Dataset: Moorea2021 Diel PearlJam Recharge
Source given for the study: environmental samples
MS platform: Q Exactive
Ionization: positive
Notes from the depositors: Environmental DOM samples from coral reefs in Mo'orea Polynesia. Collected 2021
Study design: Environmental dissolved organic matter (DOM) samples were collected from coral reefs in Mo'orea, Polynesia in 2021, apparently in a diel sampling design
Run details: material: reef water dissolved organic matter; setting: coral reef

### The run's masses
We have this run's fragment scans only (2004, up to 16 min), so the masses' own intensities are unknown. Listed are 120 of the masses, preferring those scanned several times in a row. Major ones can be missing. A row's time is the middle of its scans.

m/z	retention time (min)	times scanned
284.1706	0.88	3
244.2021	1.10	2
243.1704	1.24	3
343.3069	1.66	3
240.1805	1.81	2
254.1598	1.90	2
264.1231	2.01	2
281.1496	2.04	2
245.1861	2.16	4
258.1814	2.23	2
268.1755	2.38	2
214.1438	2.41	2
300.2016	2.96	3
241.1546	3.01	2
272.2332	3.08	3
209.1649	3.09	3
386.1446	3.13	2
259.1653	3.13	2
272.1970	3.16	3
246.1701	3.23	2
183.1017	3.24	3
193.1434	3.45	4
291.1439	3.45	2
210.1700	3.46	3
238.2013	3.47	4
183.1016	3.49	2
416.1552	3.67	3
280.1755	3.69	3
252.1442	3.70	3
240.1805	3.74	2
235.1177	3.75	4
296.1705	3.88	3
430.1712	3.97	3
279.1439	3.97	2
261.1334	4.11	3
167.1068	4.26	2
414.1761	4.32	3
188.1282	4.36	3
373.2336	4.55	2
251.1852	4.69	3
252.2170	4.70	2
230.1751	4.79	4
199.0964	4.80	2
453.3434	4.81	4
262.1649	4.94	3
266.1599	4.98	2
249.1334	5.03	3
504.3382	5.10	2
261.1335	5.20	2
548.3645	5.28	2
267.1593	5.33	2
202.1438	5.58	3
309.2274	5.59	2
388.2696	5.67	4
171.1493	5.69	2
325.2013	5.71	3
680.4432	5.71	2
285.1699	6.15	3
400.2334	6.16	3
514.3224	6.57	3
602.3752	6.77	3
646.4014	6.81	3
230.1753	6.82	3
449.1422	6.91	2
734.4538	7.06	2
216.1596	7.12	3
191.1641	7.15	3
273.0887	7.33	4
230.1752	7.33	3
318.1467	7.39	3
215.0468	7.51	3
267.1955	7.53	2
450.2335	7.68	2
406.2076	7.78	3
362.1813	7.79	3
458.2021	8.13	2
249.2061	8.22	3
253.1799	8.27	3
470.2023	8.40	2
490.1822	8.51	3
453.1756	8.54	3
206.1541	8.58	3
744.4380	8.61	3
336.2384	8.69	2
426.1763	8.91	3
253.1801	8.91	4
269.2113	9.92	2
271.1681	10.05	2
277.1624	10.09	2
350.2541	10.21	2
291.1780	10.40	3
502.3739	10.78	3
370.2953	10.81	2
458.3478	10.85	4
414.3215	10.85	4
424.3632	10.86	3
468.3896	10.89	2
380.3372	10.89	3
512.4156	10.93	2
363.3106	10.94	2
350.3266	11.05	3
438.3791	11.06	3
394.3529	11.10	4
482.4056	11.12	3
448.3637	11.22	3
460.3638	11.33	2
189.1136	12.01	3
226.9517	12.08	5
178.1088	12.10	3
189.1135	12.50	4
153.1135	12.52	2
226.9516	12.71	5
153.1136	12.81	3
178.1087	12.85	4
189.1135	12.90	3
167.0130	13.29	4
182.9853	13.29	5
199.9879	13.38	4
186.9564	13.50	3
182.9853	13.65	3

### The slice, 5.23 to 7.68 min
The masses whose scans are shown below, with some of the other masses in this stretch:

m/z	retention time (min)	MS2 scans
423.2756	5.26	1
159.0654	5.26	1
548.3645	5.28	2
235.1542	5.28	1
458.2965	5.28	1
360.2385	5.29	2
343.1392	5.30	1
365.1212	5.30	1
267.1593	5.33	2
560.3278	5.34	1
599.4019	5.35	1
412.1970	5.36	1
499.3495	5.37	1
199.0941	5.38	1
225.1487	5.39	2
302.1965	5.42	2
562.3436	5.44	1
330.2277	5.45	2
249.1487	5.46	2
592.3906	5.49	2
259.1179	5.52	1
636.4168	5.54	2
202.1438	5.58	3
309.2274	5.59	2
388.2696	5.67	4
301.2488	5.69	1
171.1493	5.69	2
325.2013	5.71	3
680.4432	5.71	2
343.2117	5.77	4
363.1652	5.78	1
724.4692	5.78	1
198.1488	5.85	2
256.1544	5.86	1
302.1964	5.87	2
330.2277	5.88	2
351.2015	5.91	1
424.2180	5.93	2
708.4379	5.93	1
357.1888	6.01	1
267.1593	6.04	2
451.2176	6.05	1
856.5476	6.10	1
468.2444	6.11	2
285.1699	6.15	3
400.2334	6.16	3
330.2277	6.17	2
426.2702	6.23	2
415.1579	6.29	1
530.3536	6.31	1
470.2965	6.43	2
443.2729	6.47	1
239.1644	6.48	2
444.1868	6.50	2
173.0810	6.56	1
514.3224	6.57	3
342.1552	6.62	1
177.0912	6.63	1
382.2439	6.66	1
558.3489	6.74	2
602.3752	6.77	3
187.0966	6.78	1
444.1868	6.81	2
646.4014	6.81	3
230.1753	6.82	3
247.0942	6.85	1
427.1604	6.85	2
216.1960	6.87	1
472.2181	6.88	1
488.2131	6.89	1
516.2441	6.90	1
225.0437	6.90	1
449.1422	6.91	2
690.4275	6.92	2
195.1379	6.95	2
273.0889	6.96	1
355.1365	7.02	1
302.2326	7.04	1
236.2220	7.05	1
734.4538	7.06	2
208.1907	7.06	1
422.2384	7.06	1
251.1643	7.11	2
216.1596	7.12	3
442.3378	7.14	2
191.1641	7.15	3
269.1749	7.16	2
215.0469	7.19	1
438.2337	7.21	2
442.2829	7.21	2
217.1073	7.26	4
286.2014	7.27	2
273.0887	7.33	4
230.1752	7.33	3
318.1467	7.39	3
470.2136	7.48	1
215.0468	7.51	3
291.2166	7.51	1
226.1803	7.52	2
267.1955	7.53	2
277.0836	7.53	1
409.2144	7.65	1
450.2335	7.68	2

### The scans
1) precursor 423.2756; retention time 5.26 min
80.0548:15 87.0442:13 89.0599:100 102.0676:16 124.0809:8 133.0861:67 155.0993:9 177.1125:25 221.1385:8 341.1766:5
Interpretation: Fragments with one fitting formula: 133.0861 C6H13O3+, 89.0599 C4H9O2+, 87.0442 C4H7O2+. Often a marker: 133.0861 (polyethylene glycol unit), 89.0599 (polyethylene glycol unit); isomers are possible. Formula candidates: C24H39O6+, score 0.08.

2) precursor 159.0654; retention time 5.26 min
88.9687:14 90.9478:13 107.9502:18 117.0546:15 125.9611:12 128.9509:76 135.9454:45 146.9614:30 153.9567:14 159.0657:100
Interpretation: Reads as inorganic or metal-containing ion.

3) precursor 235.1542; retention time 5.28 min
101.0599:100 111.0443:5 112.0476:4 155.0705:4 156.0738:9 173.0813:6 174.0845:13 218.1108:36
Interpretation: Ion C11H23O5+, likely [M+H]+ of C11H22O5; structure open.
Peak assignments:
  m/z 173.0813 C8H13O4+
  m/z 155.0705 C8H11O3+
  m/z 111.0443 C6H7O2+
  m/z 101.0599 C5H9O2+

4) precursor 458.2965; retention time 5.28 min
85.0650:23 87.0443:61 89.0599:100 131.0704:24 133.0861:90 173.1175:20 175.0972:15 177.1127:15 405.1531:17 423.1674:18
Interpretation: Ion C20H44NO10+, likely [M+NH4]+ of C20H40O10; structure open.
Peak assignments:
  m/z 177.1127 C8H17O4+
  m/z 175.0972 C8H15O4+
  m/z 173.1175 C9H17O3+
  m/z 133.0861 C6H13O3+
  m/z 131.0704 C6H11O3+
  m/z 89.0599 C4H9O2+
  m/z 87.0443 C4H7O2+
  m/z 85.0650 C5H9O+
Ranked candidates:
  1,4,7,10,13,16,19,22,25,28-decaoxacyclotriacontane, C1COCCOCCOCCOCCOCCOCCOCCOCCOCCO1 as [M+NH4]+ 15%
  NCCOCCOCCOCCOCCOCCOCCOCCOCCOCCO as [M+H]+ 11%
  C=COCCOCCOCCOCCOCCOCCOCCOCCOCCO as [M+NH4]+ (in silico) 8%
  other 66%

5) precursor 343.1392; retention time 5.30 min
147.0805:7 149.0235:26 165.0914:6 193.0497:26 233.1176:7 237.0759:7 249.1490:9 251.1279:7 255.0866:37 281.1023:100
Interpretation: [M+H]+ of C16H22O8; a weak lead is bis[2-(2-hydroxyethoxy)ethyl] benzene-1,4-dicarboxylate, O=C(OCCOCCO)c1ccc(C(=O)OCCOCCO)cc1 or something close to it. Likely class: Benzene and substituted derivatives.
Peak assignments:
  m/z 281.1023 C14H17O6+ (loss of C2H6O2)
  m/z 255.0866 C12H15O6+ (loss of C4H8O2)
  m/z 251.1279 C14H19O4+ (loss of C2H4O4)
  m/z 237.0759 C12H13O5+
  m/z 233.1176 C14H17O3+
  m/z 193.0497 C10H9O4+
  m/z 165.0914 C10H13O2+
  m/z 149.0235 C8H5O3+
  m/z 147.0805 C10H11O+
Ranked candidates for C16H22O8 [M+H]+:
  bis[2-(2-hydroxyethoxy)ethyl] benzene-1,4-dicarboxylate, O=C(OCCOCCO)c1ccc(C(=O)OCCOCCO)cc1 27%
  bis[2-(2-hydroxyethoxy)ethyl] benzene-1,3-dicarboxylate, O=C(OCCOCCO)c1cccc(C(=O)OCCOCCO)c1 6%
  other 67%

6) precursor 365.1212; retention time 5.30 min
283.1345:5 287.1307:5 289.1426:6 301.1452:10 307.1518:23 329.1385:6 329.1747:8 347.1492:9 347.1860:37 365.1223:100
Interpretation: Comes out with scan 5, and together they fit one molecule, C16H22O8, as [M+H]+ there and [M+Na]+ here. That would make the ion C16H22NaO8+.

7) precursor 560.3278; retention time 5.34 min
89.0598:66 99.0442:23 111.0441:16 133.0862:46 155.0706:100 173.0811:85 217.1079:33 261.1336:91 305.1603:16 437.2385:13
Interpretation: [M+NH4]+ of C24H46O13; a weak lead is O=C(O)CCCCC(=O)OCCOCCOCCOCCOCCOCCOCCOCCOCCO or something close to it.
Peak assignments:
  m/z 305.1603 C14H25O7+
  m/z 261.1336 C12H21O6+
  m/z 217.1079 C10H17O5+
  m/z 173.0811 C8H13O4+
  m/z 155.0706 C8H11O3+
  m/z 133.0862 C6H13O3+
  m/z 111.0441 C6H7O2+
  m/z 99.0442 C5H7O2+
  m/z 89.0598 C4H9O2+
Ranked candidates for C24H46O13 [M+NH4]+:
  O=C(O)CCCCC(=O)OCCOCCOCCOCCOCCOCCOCCOCCOCCO 41%
  other 59%

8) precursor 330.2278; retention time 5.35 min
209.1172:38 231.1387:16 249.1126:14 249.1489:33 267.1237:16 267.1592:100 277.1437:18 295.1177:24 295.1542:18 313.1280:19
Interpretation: [M+NH4]+ of C17H28O5; a weak lead is Arteether, CCOC1OC2OC3(C)CCC4C(C)CCC(C1C)C24OO3 or something close to it.

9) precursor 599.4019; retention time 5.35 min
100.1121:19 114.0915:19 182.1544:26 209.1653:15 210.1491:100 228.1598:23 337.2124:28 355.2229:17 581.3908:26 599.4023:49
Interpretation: [M+H]+ of C30H54N4O8; a weak lead is O=C(O)CCCCCNC(=O)CCCCCNC(=O)CCCCCNC(=O)CCCCCNC(=O)CCCCC(=O)O or something close to it. Likely class: Fatty Acyls.
Peak assignments:
  m/z 599.4023 C30H55N4O8+ precursor
  m/z 581.3908 C30H53N4O7+ (loss of H2O)
  m/z 355.2229 C18H31N2O5+
  m/z 337.2124 C18H29N2O4+
  m/z 228.1598 C12H22NO3+
  m/z 210.1491 C12H20NO2+
  m/z 209.1653 C12H21N2O+
  m/z 182.1544 C11H20NO+
  m/z 114.0915 C6H12NO+
  m/z 100.1121 C6H14N+
Ranked candidates for C30H54N4O8 [M+H]+:
  O=C(O)CCCCCNC(=O)CCCCCNC(=O)CCCCCNC(=O)CCCCCNC(=O)CCCCC(=O)O 13%
  other 87%

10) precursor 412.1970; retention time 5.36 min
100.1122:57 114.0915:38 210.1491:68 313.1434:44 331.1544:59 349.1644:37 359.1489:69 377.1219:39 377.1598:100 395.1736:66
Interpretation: The ion is C20H30NO8+. A better scan would help confirm this.
Peak assignments:
  m/z 377.1598 C20H25O7+ (loss of H2O + NH3)
  m/z 359.1489 C20H23O6+ (loss of 2 H2O + NH3)
  m/z 349.1644 C19H25O6+ (loss of CH5NO2)
  m/z 331.1544 C19H23O5+
  m/z 313.1434 C19H21O4+
  m/z 210.1491 C12H20NO2+

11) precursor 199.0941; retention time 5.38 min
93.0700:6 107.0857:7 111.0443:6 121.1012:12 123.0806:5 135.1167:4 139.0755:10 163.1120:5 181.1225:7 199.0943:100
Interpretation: Ion formula probably C8H16NaO4+.
Peak assignments:
  m/z 199.0943 C8H16NaO4+ precursor
  m/z 139.0755 C8H11O2+
  m/z 123.0806 C8H11O+
  m/z 111.0443 C6H7O2+
  m/z 107.0857 C8H11+
  m/z 93.0700 C7H9+

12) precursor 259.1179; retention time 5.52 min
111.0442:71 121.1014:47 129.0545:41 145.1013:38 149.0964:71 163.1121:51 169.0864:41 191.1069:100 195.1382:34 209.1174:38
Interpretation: Ion formula probably C12H19O6+.
Peak assignments:
  m/z 169.0864 C9H13O3+ (loss of C3H6O3)
  m/z 163.1121 C11H15O+ (loss of CH4O5)
  m/z 149.0964 C10H13O+
  m/z 145.1013 C11H13+
  m/z 129.0545 C6H9O3+
  m/z 121.1014 C9H13+
  m/z 111.0442 C6H7O2+

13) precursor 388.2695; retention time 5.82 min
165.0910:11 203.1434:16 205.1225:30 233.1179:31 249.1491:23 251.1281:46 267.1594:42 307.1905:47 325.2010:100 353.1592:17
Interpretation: Ion formula probably C20H38NO6+.
Peak assignments:
  m/z 325.2010 C18H29O5+
  m/z 307.1905 C18H27O4+
  m/z 205.1225 C13H17O2+
  m/z 203.1434 C14H19O+
  m/z 165.0910 C10H13O2+

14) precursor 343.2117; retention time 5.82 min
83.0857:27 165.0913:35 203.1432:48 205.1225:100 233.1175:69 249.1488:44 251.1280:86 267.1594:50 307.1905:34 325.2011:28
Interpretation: Ion formula probably C18H31O6+.
Peak assignments:
  m/z 325.2011 C18H29O5+ (loss of H2O)
  m/z 307.1905 C18H27O4+ (loss of 2 H2O)
  m/z 267.1594 C15H23O4+ (loss of C3H8O2)
  m/z 249.1488 C15H21O3+
  m/z 165.0913 C10H13O2+
  m/z 83.0857 C6H11+

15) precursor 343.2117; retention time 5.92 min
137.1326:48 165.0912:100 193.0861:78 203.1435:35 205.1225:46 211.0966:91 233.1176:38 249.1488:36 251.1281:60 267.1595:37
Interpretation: Ion C18H31O6+, likely [M+H]+ of C18H30O6; structure open.
Peak assignments:
  m/z 267.1595 C15H23O4+ (loss of C3H8O2)
  m/z 249.1488 C15H21O3+
  m/z 211.0966 C11H15O4+
  m/z 165.0912 C10H13O2+
  m/z 137.1326 C10H17+

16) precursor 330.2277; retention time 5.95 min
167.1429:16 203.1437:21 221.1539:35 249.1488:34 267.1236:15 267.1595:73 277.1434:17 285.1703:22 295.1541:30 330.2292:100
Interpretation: Ion C17H32NO5+, likely [M+NH4]+ of C17H28O5; structure open.
Peak assignments:
  m/z 330.2292 C17H32NO5+ precursor
  m/z 285.1703 C15H25O5+ (loss of C2H7N)
  m/z 267.1595 C15H23O4+
  m/z 249.1488 C15H21O3+
  m/z 221.1539 C14H21O2+
  m/z 203.1437 C14H19O+
  m/z 167.1429 C11H19O+

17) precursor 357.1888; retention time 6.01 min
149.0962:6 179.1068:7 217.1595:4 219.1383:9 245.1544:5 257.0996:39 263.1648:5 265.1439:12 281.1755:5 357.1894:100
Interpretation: Ion C16H30NaO7+, likely [M+Na]+ of C16H30O7; structure open. Another ion of the same compound would help confirm this.
Peak assignments:
  m/z 357.1894 C16H30NaO7+ precursor
  m/z 281.1755 C16H25O4+
  m/z 265.1439 C15H21O4+
  m/z 263.1648 C16H23O3+
  m/z 257.0996 C10H18NaO6+
  m/z 219.1383 C14H19O2+
  m/z 217.1595 C15H21O+
  m/z 179.1068 C11H15O2+
  m/z 149.0962 C10H13O+

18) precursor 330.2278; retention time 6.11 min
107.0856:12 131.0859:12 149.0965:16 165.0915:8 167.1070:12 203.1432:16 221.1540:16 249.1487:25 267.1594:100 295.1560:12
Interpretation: Ion C17H32NO5+, likely [M+NH4]+ of C17H28O5; structure open.
Peak assignments:
  m/z 267.1594 C15H23O4+
  m/z 249.1487 C15H21O3+
  m/z 221.1540 C14H21O2+
  m/z 203.1432 C14H19O+
  m/z 167.1070 C10H15O2+
  m/z 165.0915 C10H13O2+
  m/z 149.0965 C10H13O+
  m/z 131.0859 C10H11+
  m/z 107.0856 C8H11+

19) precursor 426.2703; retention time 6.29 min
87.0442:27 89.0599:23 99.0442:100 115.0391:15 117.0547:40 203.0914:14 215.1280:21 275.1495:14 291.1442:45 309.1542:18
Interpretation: Ion C19H40NO9+, likely [M+NH4]+ of C19H36O9; structure open. A better scan would help confirm this.
Peak assignments:
  m/z 309.1542 C13H25O8+
  m/z 215.1280 C11H19O4+
  m/z 203.0914 C9H15O5+
  m/z 117.0547 C5H9O3+
  m/z 115.0391 C5H7O3+
  m/z 99.0442 C5H7O2+
  m/z 89.0599 C4H9O2+
  m/z 87.0442 C4H7O2+

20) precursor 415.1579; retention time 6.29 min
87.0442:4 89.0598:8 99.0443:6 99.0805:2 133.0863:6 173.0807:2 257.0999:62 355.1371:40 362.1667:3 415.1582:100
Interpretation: Ion C17H28NaO10+, likely [M+Na]+ of C17H28O10; structure open. Another ion of the same compound would help confirm this.
Peak assignments:
  m/z 415.1582 C17H28NaO10+ precursor
  m/z 355.1371 C15H24NaO8+ (loss of C2H4O2)
  m/z 257.0999 C10H18NaO6+
  m/z 133.0863 C6H13O3+
  m/z 99.0443 C5H7O2+
  m/z 89.0598 C4H9O2+
  m/z 87.0442 C4H7O2+

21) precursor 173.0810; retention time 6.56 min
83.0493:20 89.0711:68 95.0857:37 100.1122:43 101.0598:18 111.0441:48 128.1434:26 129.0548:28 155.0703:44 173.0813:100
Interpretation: The ion is C8H13O4+. May be an in-source fragment.
Peak assignments:
  m/z 173.0813 C8H13O4+ precursor
  m/z 155.0703 C8H11O3+ (loss of H2O)
  m/z 129.0548 C6H9O3+ (loss of C2H4O)
  m/z 111.0441 C6H7O2+ (loss of C2H6O2)
  m/z 101.0598 C5H9O2+ (loss of C3H4O2)
  m/z 95.0857 C7H11+ (loss of CH2O4)
  m/z 83.0493 C5H7O+ (loss of C3H6O3)

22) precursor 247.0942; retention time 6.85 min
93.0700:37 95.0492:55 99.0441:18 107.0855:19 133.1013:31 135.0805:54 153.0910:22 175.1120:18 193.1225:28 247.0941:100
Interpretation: Ion C12H16NaO4+, likely [M+Na]+ of C12H16O4; structure open.
Peak assignments:
  m/z 247.0941 C12H16NaO4+ precursor
  m/z 153.0910 C9H13O2+ (loss of C3H3NaO2)
  m/z 135.0805 C9H11O+
  m/z 133.1013 C10H13+
  m/z 107.0855 C8H11+
  m/z 99.0441 C5H7O2+
  m/z 95.0492 C6H7O+
  m/z 93.0700 C7H9+

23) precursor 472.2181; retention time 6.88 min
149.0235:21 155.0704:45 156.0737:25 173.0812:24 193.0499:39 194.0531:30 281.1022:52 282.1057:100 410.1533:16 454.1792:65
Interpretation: Ion C22H34NO10+, likely [M+NH4]+ of C22H30O10; structure open.

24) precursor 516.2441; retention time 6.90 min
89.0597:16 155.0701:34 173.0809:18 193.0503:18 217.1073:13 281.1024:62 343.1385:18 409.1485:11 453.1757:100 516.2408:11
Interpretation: Ion C24H38NO11+, likely [M+NH4]+ of C24H34O11; structure open.
Peak assignments:
  m/z 516.2408 C24H38NO11+ precursor
  m/z 453.1757 C22H29O10+
  m/z 343.1385 C16H23O8+
  m/z 281.1024 C14H17O6+
  m/z 217.1073 C10H17O5+
  m/z 193.0503 C10H9O4+
  m/z 173.0809 C8H13O4+
  m/z 155.0701 C8H11O3+
  m/z 89.0597 C4H9O2+

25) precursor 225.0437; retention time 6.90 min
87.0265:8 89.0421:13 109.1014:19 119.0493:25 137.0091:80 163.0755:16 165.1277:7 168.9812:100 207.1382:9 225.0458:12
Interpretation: Neutral losses: C4H8 to 168.9812. Formula candidates: C8H9N4O2S+, score 0.09.

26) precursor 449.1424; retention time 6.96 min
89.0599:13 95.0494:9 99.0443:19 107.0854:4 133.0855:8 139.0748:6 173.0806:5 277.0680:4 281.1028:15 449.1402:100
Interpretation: Ion C20H26NaO10+, likely [M+Na]+ of C20H26O10; structure open. A better scan would help confirm this.
Peak assignments:
  m/z 449.1402 C20H26NaO10+ precursor
  m/z 281.1028 C14H17O6+
  m/z 277.0680 C12H14NaO6+
  m/z 173.0806 C8H13O4+
  m/z 139.0748 C8H11O2+
  m/z 133.0855 C6H13O3+
  m/z 107.0854 C8H11+
  m/z 99.0443 C5H7O2+
  m/z 95.0494 C6H7O+
  m/z 89.0599 C4H9O2+

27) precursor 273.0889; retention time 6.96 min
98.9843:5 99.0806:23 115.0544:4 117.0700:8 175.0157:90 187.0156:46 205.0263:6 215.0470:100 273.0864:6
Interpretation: Ion formula probably C12H18O5P+.
Peak assignments:
  m/z 273.0864 C12H18O5P+ precursor
  m/z 215.0470 C9H12O4P+ (loss of C3H6O)
  m/z 205.0263 C7H10O5P+ (loss of C5H8)
  m/z 187.0156 C7H8O4P+ (loss of C5H10O)
  m/z 175.0157 C6H8O4P+ (loss of C6H10O)
  m/z 117.0700 C9H9+
  m/z 99.0806 C6H11O+
  m/z 98.9843 H4O4P+

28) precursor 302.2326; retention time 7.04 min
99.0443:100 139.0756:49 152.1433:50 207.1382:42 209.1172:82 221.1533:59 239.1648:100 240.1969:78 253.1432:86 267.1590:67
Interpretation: Ion formula probably C16H32NO4+.
Peak assignments:
  m/z 240.1969 C14H26NO2+ (loss of C2H6O2)
  m/z 239.1648 C14H23O3+
  m/z 221.1533 C14H21O2+
  m/z 207.1382 C13H19O2+
  m/z 152.1433 C10H18N+
  m/z 139.0756 C8H11O2+
  m/z 99.0443 C5H7O2+

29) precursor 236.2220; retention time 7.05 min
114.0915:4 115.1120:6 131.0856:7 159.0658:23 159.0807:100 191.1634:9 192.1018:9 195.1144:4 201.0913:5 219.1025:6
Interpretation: Unassigned.

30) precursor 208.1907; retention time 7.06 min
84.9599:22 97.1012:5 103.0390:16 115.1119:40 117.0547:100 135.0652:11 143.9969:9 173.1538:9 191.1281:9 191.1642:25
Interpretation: Ion C10H26NO3+, likely [M+NH4]+ of C10H22O3; structure open. Some main peaks are unassigned, so the spectrum may be mixed.

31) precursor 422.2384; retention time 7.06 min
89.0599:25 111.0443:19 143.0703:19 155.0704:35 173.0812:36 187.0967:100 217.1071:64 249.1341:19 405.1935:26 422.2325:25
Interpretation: Ion C19H36NO9+, likely [M+NH4]+ of C19H32O9; structure open. A better scan would help confirm this.
Peak assignments:
  m/z 249.1341 C11H21O6+
  m/z 217.1071 C10H17O5+
  m/z 187.0967 C9H15O4+
  m/z 173.0812 C8H13O4+
  m/z 155.0704 C8H11O3+
  m/z 143.0703 C7H11O3+
  m/z 111.0443 C6H7O2+
  m/z 89.0599 C4H9O2+

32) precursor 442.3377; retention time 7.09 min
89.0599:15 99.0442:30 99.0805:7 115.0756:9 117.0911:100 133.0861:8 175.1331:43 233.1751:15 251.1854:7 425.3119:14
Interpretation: [M+NH4]+ of C21H44O8, probably PPG (7), CC(O)COC(C)COC(C)COC(C)COC(C)COC(C)COC(C)CO. Likely class: Organooxygen compounds.
Peak assignments:
  m/z 425.3119 C21H45O8+ (loss of NH3)
  m/z 251.1854 C12H27O5+
  m/z 233.1751 C12H25O4+
  m/z 175.1331 C9H19O3+
  m/z 133.0861 C6H13O3+
  m/z 117.0911 C6H13O2+
  m/z 115.0756 C6H11O2+
  m/z 99.0805 C6H11O+
  m/z 99.0442 C5H7O2+
  m/z 89.0599 C4H9O2+ (*COC(C)CO)
Ranked candidates for C21H44O8 [M+NH4]+:
  PPG (7), CC(O)COC(C)COC(C)COC(C)COC(C)COC(C)COC(C)CO 74%
  CC(O)COCC(C)OCC(C)OCC(C)OCC(C)OCC(C)OCC(C)O 4%
  other 22%

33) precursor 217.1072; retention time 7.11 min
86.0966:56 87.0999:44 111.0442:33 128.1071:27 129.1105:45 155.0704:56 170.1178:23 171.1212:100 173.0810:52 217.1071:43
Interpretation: Fragments with one fitting formula: 173.0810 C8H13O4+, 155.0704 C8H11O3+, 111.0442 C6H7O2+, 86.0966 C5H12N+. Often a marker: 86.0966 (leucine or isoleucine immonium); isomers are possible.

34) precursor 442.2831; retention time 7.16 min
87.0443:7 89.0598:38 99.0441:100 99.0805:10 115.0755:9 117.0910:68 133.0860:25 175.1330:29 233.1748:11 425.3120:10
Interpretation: Fragments with one fitting formula: 133.0860 C6H13O3+, 117.0910 C6H13O2+, 115.0755 C6H11O2+, 99.0805 C6H11O+, 99.0441 C5H7O2+, 89.0598 C4H9O2+, 87.0443 C4H7O2+. Often a marker: 133.0860 (polyethylene glycol unit), 89.0598 (polyethylene glycol unit); isomers are possible.

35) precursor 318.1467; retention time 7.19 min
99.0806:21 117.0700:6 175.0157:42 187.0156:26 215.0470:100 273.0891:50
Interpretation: Neutral losses: C2H7N to 273.0891. Fragments with one fitting formula: 117.0700 C9H9+, 99.0806 C6H11O+. Formula candidates: C14H25NO5P+, score 0.39.

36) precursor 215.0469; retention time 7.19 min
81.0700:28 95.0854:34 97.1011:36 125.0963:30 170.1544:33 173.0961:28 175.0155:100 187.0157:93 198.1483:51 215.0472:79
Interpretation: Ion C9H12O4P+, likely [M+H]+ of C9H11O4P; structure open.
Peak assignments:
  m/z 215.0472 C9H12O4P+ precursor
  m/z 187.0157 C7H8O4P+ (loss of C2H4)
  m/z 175.0155 C6H8O4P+ (loss of C3H4)
  m/z 95.0854 C7H11+
  m/z 81.0700 C6H9+

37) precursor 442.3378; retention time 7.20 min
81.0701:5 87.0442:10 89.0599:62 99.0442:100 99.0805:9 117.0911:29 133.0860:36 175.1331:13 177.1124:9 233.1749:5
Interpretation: [M+NH4]+ of C21H44O8; a weak lead is PPG (7), CC(O)COC(C)COC(C)COC(C)COC(C)COC(C)COC(C)CO or something close to it.
Peak assignments:
  m/z 233.1749 C12H25O4+
  m/z 177.1124 C8H17O4+
  m/z 175.1331 C9H19O3+
  m/z 133.0860 C6H13O3+
  m/z 117.0911 C6H13O2+
  m/z 99.0805 C6H11O+
  m/z 99.0442 C5H7O2+
  m/z 89.0599 C4H9O2+
  m/z 87.0442 C4H7O2+
  m/z 81.0701 C6H9+

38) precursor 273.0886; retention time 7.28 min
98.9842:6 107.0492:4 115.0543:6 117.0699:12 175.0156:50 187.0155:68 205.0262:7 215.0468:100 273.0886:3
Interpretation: Ion formula probably C12H18O5P+.
Peak assignments:
  m/z 273.0886 C12H18O5P+ precursor
  m/z 215.0468 C9H12O4P+ (loss of C3H6O)
  m/z 205.0262 C7H10O5P+ (loss of C5H8)
  m/z 187.0155 C7H8O4P+ (loss of C5H10O)
  m/z 175.0156 C6H8O4P+ (loss of C6H10O)
  m/z 117.0699 C9H9+
  m/z 115.0543 C9H7+
  m/z 98.9842 H4O4P+

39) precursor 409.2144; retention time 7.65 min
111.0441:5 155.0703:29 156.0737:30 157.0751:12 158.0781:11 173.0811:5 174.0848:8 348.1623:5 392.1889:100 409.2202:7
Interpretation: Neutral losses: NH3 to 392.1889. Fragments with one fitting formula: 173.0811 C8H13O4+, 155.0703 C8H11O3+.

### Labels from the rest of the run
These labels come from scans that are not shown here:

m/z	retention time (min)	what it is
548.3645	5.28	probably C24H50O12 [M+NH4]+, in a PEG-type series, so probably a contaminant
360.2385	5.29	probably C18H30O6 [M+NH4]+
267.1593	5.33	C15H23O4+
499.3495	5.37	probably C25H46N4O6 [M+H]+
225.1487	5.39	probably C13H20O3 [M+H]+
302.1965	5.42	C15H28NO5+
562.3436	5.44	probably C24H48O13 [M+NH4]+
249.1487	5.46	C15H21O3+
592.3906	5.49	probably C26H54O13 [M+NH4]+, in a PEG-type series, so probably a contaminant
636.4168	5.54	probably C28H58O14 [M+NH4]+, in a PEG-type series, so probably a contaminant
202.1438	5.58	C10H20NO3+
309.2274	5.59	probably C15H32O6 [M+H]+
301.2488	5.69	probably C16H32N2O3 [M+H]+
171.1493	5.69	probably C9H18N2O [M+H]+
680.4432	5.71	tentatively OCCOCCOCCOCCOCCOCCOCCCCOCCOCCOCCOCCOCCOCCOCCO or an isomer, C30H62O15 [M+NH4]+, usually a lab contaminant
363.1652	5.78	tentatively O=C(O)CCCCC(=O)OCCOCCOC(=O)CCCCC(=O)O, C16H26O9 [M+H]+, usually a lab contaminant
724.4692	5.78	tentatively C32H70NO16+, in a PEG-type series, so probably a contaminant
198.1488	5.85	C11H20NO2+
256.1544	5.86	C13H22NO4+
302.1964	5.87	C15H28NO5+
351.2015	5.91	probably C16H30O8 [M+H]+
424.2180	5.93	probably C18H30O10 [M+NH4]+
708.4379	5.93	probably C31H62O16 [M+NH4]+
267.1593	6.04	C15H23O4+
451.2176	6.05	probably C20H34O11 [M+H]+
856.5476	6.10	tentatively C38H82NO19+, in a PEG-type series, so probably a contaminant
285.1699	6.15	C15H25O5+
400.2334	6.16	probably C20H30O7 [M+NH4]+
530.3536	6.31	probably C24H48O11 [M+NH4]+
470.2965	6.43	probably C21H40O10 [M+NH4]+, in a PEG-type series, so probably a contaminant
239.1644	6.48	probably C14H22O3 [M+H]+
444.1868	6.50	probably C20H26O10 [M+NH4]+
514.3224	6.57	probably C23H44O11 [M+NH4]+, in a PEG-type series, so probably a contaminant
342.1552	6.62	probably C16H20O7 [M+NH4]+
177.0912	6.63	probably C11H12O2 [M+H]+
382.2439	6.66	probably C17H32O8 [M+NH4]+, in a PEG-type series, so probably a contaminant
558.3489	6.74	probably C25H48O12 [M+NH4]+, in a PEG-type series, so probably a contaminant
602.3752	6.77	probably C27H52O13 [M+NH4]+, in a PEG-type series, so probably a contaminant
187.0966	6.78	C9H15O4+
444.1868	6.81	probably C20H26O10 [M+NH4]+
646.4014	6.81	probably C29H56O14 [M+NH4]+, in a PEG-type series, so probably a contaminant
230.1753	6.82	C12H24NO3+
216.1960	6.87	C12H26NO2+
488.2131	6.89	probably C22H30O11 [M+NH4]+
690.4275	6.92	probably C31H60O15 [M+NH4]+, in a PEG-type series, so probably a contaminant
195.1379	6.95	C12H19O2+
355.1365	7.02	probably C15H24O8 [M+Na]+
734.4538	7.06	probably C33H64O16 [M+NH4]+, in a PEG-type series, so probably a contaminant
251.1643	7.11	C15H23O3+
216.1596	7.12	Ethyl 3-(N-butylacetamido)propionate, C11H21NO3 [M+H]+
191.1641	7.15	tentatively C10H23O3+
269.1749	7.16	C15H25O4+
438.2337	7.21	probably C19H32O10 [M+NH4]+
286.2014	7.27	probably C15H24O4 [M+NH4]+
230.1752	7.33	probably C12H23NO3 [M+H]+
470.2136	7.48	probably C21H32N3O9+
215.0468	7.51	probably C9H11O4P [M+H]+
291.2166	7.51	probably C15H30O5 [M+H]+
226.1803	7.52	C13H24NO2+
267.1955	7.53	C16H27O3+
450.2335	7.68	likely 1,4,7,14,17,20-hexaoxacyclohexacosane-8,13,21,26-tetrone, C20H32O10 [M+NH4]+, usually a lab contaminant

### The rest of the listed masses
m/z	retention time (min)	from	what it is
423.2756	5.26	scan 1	unlabelled
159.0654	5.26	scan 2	probably an inorganic or metal-containing ion
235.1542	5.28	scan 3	probably C11H22O5 [M+H]+
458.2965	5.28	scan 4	probably C20H40O10 [M+NH4]+
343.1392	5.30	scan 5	tentatively bis[2-(2-hydroxyethoxy)ethyl] benzene-1,4-dicarboxylate or an isomer, C16H22O8 [M+H]+, usually a lab contaminant
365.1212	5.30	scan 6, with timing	probably [M+Na]+ of the molecule that gives 343.1392 (C16H22O8), usually a lab contaminant
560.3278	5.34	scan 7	tentatively O=C(O)CCCCC(=O)OCCOCCOCCOCCOCCOCCOCCOCCOCCO or an isomer, C24H46O13 [M+NH4]+, usually a lab contaminant
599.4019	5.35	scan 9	tentatively O=C(O)CCCCCNC(=O)CCCCCNC(=O)CCCCCNC(=O)CCCCCNC(=O)CCCCC(=O)O or an isomer, C30H54N4O8 [M+H]+, usually a lab contaminant
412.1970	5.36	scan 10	probably C20H30NO8+
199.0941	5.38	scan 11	tentatively C8H16NaO4+
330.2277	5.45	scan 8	tentatively Arteether or an isomer, C17H28O5 [M+NH4]+
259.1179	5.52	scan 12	tentatively C12H19O6+
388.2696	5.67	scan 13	tentatively C20H38NO6+
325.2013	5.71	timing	probably [M+H-H2O]+ of the molecule that gives 343.2117 (C18H30O6)
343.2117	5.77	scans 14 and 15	probably C18H30O6 [M+H]+
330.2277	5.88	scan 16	probably C17H28O5 [M+NH4]+
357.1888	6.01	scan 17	probably C16H30O7 [M+Na]+
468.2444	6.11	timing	probably [M+NH4]+ of the molecule that gives 451.2176 (C20H34O11)
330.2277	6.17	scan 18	probably C17H28O5 [M+NH4]+
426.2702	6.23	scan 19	probably C19H36O9 [M+NH4]+, in a PEG-type series, so probably a contaminant
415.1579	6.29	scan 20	probably C17H28O10 [M+Na]+
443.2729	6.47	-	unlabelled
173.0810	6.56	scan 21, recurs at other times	C8H13O4+ (perhaps background, or a peak's tail)
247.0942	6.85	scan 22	probably C12H16O4 [M+Na]+
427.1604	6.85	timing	probably [M+H]+ of the molecule that gives 449.1422 (C20H26O10)
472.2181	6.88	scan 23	probably C22H30O10 [M+NH4]+
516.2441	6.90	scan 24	probably C24H34O11 [M+NH4]+
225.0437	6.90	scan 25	unlabelled
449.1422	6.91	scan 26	probably C20H26O10 [M+Na]+
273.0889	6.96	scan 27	tentatively C12H18O5P+
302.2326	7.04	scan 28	tentatively C16H32NO4+
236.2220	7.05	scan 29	unlabelled
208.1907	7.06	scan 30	probably C10H22O3 [M+NH4]+ (the spectrum may be mixed)
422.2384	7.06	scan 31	probably C19H32O9 [M+NH4]+
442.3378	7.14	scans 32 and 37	likely PPG (7), C21H44O8 [M+NH4]+, usually a lab contaminant
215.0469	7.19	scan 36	probably C9H11O4P [M+H]+
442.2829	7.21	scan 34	unlabelled
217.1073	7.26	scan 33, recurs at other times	unlabelled (perhaps background, or a peak's tail)
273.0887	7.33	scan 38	tentatively C12H18O5P+
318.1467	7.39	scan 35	unlabelled
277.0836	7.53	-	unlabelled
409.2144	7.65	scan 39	unlabelled

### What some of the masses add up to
- At 5.30 min, 2 masses probably come from one molecule, tentatively bis[2-(2-hydroxyethoxy)ethyl] benzene-1,4-dicarboxylate or an isomer (C16H22O8), usually a lab contaminant: 343.1392 [M+H]+ and 365.1212 [M+Na]+.
- At 5.77 min, 2 masses probably come from one molecule, C18H30O6: 343.2117 [M+H]+ and 325.2013 [M+H-H2O]+.
- At 6.05 min, 2 masses probably come from one molecule, C20H34O11: 451.2176 [M+H]+ and 468.2444 [M+NH4]+.
- At 6.91 min, 2 masses probably come from one molecule, C20H26O10: 449.1422 [M+Na]+ and 427.1604 [M+H]+.